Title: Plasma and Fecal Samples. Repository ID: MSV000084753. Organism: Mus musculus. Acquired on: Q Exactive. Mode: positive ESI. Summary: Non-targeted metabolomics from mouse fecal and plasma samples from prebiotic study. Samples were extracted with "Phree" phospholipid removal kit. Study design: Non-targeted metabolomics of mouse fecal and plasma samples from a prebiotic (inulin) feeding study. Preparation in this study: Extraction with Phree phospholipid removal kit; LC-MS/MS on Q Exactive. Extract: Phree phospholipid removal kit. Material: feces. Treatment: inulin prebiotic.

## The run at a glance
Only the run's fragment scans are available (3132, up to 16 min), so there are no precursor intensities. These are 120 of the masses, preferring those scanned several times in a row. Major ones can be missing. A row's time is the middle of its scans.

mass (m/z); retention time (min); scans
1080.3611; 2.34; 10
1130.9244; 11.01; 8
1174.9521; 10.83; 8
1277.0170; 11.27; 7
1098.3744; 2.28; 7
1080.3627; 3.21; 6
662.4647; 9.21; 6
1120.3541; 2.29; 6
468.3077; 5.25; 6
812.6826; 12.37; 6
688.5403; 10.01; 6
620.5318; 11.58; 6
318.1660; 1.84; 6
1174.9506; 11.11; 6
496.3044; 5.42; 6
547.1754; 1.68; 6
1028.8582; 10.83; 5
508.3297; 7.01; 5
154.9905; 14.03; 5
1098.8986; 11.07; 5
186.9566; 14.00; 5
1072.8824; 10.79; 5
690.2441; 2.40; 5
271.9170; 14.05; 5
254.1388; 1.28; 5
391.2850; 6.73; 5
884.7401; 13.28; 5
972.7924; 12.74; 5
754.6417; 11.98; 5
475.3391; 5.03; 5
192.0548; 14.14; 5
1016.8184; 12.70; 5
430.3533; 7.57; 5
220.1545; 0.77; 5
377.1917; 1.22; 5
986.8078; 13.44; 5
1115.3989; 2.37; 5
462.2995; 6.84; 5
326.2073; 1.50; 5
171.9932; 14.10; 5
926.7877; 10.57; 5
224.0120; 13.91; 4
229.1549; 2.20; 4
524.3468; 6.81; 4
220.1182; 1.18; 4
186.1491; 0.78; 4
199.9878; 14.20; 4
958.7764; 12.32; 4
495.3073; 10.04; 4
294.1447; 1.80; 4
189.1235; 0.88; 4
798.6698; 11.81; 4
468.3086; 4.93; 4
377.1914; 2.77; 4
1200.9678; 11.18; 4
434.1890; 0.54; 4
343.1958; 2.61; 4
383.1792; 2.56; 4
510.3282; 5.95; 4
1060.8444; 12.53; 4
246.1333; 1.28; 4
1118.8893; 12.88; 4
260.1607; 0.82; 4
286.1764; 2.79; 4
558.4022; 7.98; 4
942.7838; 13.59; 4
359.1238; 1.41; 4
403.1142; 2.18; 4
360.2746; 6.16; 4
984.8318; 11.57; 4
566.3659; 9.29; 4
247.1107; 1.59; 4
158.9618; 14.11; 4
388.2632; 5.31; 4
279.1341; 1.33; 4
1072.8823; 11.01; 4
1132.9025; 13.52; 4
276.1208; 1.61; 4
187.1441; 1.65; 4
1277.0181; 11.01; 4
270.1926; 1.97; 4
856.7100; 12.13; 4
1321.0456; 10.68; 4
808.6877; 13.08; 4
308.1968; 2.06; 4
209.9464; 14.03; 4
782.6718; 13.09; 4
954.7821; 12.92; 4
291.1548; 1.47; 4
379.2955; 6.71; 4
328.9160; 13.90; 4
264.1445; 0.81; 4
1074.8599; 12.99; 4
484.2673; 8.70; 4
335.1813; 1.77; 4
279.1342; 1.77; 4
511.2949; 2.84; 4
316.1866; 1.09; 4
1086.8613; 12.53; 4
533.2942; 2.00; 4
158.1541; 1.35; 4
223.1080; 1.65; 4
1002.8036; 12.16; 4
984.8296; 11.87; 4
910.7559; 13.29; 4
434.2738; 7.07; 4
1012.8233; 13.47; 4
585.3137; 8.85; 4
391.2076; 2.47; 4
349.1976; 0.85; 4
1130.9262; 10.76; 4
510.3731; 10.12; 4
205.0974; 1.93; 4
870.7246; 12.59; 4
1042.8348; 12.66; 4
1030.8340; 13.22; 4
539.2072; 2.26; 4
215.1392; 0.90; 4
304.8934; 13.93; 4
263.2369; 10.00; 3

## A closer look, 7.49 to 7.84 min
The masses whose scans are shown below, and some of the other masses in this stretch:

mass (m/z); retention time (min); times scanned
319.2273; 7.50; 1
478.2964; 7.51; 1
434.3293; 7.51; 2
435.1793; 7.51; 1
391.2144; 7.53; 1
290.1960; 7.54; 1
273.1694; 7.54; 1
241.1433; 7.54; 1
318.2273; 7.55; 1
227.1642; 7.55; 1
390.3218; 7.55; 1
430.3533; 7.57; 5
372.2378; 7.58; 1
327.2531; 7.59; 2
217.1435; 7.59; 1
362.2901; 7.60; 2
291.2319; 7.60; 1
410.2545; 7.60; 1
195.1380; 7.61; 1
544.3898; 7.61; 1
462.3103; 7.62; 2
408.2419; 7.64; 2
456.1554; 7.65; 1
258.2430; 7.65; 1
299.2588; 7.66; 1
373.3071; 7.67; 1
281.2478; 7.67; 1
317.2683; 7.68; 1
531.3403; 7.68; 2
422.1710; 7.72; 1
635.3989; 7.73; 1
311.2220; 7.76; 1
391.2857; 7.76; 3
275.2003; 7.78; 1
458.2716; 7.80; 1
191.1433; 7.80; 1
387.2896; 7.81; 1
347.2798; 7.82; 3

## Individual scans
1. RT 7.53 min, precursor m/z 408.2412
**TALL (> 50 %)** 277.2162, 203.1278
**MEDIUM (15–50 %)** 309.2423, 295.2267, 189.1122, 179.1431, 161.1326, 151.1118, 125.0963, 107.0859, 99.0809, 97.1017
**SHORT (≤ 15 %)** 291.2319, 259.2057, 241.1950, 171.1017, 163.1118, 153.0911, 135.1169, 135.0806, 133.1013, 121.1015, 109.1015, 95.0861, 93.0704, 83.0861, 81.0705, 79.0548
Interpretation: Ion formula probably C19H38NO6S+. This scan alone may not settle the call. Confidence 0.73.

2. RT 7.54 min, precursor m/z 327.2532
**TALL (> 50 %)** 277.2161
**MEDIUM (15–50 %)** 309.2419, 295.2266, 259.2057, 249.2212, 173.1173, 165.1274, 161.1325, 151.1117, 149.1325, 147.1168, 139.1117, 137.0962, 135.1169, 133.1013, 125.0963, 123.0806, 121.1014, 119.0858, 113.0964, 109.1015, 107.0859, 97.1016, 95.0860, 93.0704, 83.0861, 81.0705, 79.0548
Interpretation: Fragments: 277.2161 C18H29O2+, 109.1015 C8H13+, 81.0705 C6H9+. C19H35O4+; most likely C19H34O4 as [M+H]+. No structure assigned. Confidence 0.92.

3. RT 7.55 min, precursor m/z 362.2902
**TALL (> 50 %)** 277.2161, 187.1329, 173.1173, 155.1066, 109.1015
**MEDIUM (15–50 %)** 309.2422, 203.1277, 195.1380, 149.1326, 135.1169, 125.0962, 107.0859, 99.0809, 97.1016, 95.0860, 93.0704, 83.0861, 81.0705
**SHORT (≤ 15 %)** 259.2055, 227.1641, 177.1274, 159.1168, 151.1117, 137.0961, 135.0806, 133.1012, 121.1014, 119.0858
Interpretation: Probably FA 19:1;O3, C19H36O5, as [M+NH4]+. Confidence 0.79.

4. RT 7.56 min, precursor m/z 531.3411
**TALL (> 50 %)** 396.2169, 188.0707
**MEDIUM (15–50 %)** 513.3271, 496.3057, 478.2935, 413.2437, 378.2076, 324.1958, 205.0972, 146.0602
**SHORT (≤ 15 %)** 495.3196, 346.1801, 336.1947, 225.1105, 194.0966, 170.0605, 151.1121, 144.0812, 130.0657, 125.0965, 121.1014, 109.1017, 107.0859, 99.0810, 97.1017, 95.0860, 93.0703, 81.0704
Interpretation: Losses from the precursor: H2O + NH3 to 496.3057. Low-mass fragments fit 144.0812 C10H10N+, 109.1017 C8H13+, 95.0860 C7H11+, 93.0703 C7H9+, 81.0704 C6H9+.

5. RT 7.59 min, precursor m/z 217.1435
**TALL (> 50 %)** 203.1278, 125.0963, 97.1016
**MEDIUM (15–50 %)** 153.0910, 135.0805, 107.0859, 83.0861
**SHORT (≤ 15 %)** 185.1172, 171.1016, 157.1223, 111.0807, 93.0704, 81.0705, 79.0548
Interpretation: Assigned product ions: 203.1278 C10H19O4+, 153.0910 C9H13O2+, 135.0805 C9H11O+, 125.0963 C8H13O+, 107.0859 C8H11+, 97.1016 C7H13+. [M+H]+ of C11H20O4, probably Dimethyl azelate, COC(=O)CCCCCCCC(=O)OC. Confidence 0.71. Likely class: Fatty Acyls.
Structure candidates for C11H20O4 [M+H]+, most likely first: Dimethyl azelate, COC(=O)CCCCCCCC(=O)OC 71%; 10-Methoxy-10-oxodecanoic acid, COC(=O)CCCCCCCCC(=O)O 4%; not listed 25%

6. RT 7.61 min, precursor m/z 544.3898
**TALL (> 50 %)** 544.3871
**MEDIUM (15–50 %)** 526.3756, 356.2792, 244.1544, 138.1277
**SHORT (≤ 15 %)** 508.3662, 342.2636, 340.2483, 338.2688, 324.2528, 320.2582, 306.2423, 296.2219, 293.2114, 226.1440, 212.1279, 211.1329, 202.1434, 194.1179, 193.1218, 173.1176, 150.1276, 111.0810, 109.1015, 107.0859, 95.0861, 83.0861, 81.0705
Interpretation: Low-mass fragments fit 138.1277 C9H16N+, 109.1015 C8H13+, 95.0861 C7H11+, 83.0861 C6H11+, 81.0705 C6H9+.

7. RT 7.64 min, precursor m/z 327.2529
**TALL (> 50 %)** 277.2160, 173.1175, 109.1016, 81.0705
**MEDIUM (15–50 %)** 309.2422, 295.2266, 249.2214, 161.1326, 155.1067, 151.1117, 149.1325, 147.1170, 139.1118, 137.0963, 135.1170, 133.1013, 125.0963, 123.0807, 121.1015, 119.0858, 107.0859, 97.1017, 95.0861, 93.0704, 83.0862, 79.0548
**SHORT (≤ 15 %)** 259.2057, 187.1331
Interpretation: Peaks explained: 277.2160 C18H29O2+, 173.1175 C9H17O3+, 109.1016 C8H13+. C19H35O4+; most likely C19H34O4 as [M+H]+. No structure assigned. Confidence 0.92.

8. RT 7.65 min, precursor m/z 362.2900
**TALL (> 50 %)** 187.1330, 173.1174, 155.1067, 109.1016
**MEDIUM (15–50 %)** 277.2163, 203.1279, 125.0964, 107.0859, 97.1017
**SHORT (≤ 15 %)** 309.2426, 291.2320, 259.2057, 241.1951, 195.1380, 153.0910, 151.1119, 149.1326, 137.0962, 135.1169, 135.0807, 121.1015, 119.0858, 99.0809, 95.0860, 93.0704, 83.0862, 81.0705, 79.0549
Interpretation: Assigned product ions: 277.2163 C18H29O2+, 187.1330 C10H19O3+, 173.1174 C9H17O3+, 155.1067 C9H15O2+, 125.0964 C8H13O+, 109.1016 C8H13+. C19H40NO5+; most likely C19H36O5 as [M+NH4]+. No structure assigned. Confidence 0.96. Likely class: Fatty Acyls.

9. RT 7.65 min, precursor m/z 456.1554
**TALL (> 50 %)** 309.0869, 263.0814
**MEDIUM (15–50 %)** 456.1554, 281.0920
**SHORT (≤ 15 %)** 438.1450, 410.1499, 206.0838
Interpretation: Fragments: 309.0869 C17H13N2O4+, 263.0814 C16H11N2O2+. C26H22N3O5+; most likely C26H21N3O5 as [M+H]+. No structure assigned. Confidence 0.90.
Structure candidates for C26H21N3O5 [M+H]+, most likely first: O=C(NC(Cc1ccccc1)C(=O)O)c1cc2c([nH]c3ccccc32)c(-c2ccc(CO)o2)n1 (in silico) 21%; not listed 79%

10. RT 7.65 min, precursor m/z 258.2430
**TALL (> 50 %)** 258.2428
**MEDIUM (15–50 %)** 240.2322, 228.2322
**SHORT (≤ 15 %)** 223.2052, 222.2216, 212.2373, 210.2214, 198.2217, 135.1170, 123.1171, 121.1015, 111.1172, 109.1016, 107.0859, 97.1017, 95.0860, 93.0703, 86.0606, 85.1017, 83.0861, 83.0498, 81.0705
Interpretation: Assigned product ions: 240.2322 C15H30NO+, 228.2322 C14H30NO+. The ion is C15H32NO2+. Confidence 1.00.

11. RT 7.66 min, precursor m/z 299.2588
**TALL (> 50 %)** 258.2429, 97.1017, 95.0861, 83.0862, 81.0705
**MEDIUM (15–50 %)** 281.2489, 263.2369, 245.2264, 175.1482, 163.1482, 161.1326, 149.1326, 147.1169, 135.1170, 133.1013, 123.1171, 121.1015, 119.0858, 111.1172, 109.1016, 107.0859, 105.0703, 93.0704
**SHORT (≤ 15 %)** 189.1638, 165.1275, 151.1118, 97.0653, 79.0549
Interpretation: Assigned product ions: 121.1015 C9H13+, 109.1016 C8H13+, 97.1017 C7H13+, 95.0861 C7H11+, 83.0862 C6H11+, 81.0705 C6H9+. The ion is C18H35O3+. Confidence 1.00.

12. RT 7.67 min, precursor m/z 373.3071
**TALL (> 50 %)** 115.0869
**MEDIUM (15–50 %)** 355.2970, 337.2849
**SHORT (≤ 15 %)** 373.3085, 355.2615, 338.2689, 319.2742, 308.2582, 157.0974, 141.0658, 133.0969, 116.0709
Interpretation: Assigned ions: 337.2849 C20H37N2O2+, 115.0869 C5H11N2O+. C20H41N2O4+; most likely C20H40N2O4 as [M+H]+. No structure assigned. Confidence 0.98. Likely class: Carboxylic acids and derivatives.

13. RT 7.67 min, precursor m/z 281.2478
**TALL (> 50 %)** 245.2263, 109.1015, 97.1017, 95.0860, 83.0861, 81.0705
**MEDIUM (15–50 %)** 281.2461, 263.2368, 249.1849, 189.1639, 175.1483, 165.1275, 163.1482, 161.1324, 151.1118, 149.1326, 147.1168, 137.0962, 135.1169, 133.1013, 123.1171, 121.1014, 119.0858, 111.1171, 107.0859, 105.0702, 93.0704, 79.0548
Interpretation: Assigned ions: 245.2263 C18H29+, 109.1015 C8H13+, 97.1017 C7H13+, 95.0860 C7H11+, 83.0861 C6H11+, 81.0705 C6H9+. The ion is C18H33O2+. Confidence 1.00. Likely class: Fatty Acyls.

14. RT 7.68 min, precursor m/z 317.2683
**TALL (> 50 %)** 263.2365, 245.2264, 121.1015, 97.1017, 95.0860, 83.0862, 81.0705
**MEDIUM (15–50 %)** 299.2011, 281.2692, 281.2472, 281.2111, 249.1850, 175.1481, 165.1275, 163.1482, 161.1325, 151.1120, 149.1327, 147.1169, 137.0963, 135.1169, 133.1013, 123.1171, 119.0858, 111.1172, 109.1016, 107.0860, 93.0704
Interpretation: Assigned ions: 263.2365 C18H31O+, 97.1017 C7H13+, 95.0860 C7H11+, 83.0862 C6H11+. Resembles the [M+H]+ spectrum of 8-hydroxy-8-(3-octyloxiran-2-yl)octanoic acid (CCCCCCCCC1OC1C(O)CCCCCCC(=O)O, m/z 315.2530); the precursor differs by +H2. (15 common, 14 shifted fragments) So [M+H]+ of C18H36O4. The link is tentative.

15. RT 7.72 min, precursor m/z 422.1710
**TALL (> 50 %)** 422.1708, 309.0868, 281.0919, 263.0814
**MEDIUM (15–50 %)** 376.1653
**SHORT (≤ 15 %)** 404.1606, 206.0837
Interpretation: Peaks explained: 309.0868 C17H13N2O4+, 281.0919 C16H13N2O3+, 263.0814 C16H11N2O2+. C23H24N3O5+; most likely C23H23N3O5 as [M+H]+. No structure assigned. Confidence 0.88.
Structure candidates for C23H23N3O5 [M+H]+, most likely first: CC(C)CC(NC(=O)c1cc2c([nH]c3ccccc32)c(-c2ccc(CO)o2)n1)C(=O)O (in silico) 11%; CCC(C)C(NC(=O)c1cc2c([nH]c3ccccc32)c(-c2ccc(CO)o2)n1)C(=O)O (in silico) 8%; not listed 81%

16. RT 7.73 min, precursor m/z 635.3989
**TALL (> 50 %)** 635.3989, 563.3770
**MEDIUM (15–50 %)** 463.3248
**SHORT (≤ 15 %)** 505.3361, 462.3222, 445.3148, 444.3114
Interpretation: C30H60NaO12+; most likely C30H60O12 as [M+Na]+. No structure assigned. This ion alone may not settle the call. Confidence 0.81.

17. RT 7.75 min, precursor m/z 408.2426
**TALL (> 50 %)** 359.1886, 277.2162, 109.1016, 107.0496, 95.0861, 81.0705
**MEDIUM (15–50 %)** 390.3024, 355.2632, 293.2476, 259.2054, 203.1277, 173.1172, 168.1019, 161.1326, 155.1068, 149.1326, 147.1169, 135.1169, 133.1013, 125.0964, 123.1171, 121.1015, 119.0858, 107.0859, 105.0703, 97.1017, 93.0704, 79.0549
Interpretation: Tentative formulas, best first: C19H38NO6S+ 0.25. Low-mass fragments fit 109.1016 C8H13+, 107.0496 C7H7O+, 95.0861 C7H11+, 93.0704 C7H9+, 81.0705 C6H9+.

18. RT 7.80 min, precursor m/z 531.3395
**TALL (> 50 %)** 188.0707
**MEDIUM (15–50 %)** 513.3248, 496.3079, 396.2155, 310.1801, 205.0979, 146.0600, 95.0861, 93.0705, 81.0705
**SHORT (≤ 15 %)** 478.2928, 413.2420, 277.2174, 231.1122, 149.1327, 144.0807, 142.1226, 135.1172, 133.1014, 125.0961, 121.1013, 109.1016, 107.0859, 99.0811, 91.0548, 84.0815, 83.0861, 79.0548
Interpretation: Low-mass fragments fit 109.1016 C8H13+, 107.0859 C8H11+, 95.0861 C7H11+, 93.0705 C7H9+, 81.0705 C6H9+.

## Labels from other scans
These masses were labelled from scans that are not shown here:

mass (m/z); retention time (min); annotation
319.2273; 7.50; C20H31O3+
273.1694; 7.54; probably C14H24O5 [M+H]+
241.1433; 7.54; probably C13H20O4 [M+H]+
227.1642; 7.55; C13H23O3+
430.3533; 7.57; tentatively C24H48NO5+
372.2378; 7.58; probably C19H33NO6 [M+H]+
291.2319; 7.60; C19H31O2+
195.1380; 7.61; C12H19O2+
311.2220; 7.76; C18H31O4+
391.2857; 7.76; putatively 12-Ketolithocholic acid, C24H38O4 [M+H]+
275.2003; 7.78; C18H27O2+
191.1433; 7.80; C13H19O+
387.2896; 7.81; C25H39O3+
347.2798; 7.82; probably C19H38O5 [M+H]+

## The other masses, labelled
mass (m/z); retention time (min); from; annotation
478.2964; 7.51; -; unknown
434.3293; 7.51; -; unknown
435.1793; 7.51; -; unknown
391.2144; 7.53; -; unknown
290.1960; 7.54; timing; probably [M+NH4]+ of the molecule that gives 273.1694 (C14H24O5)
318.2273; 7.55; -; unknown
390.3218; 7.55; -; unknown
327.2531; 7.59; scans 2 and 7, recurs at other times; probably C19H34O4 [M+H]+ (perhaps background, or a peak's tail)
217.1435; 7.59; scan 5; likely Dimethyl azelate, C11H20O4 [M+H]+
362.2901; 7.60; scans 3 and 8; likely FA 19:1;O3, C19H36O5 [M+NH4]+
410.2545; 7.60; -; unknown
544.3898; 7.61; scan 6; unknown
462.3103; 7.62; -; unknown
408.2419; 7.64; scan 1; tentatively C19H38NO6S+
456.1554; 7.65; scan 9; probably C26H21N3O5 [M+H]+
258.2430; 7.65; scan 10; C15H32NO2+
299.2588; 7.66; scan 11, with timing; probably [M+H-H2O]+ of the molecule that gives 317.2683 (C18H36O4)
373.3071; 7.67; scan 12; probably C20H40N2O4 [M+H]+
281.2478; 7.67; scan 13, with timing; probably [M+H-2H2O]+ of the molecule that gives 317.2683 (C18H36O4)
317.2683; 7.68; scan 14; probably C18H36O4 [M+H]+
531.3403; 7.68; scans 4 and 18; unknown
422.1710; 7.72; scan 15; probably C23H23N3O5 [M+H]+
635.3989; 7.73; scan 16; probably C30H60O12 [M+Na]+
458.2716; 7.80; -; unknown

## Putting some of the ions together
- At 7.54 min, 2 masses probably come from one molecule, C14H24O5: 273.1694 [M+H]+ and 290.1960 [M+NH4]+.
- At 7.68 min, 3 masses probably come from one molecule, C18H36O4: 317.2683 [M+H]+, 299.2588 [M+H-H2O]+ and 281.2478 [M+H-2H2O]+.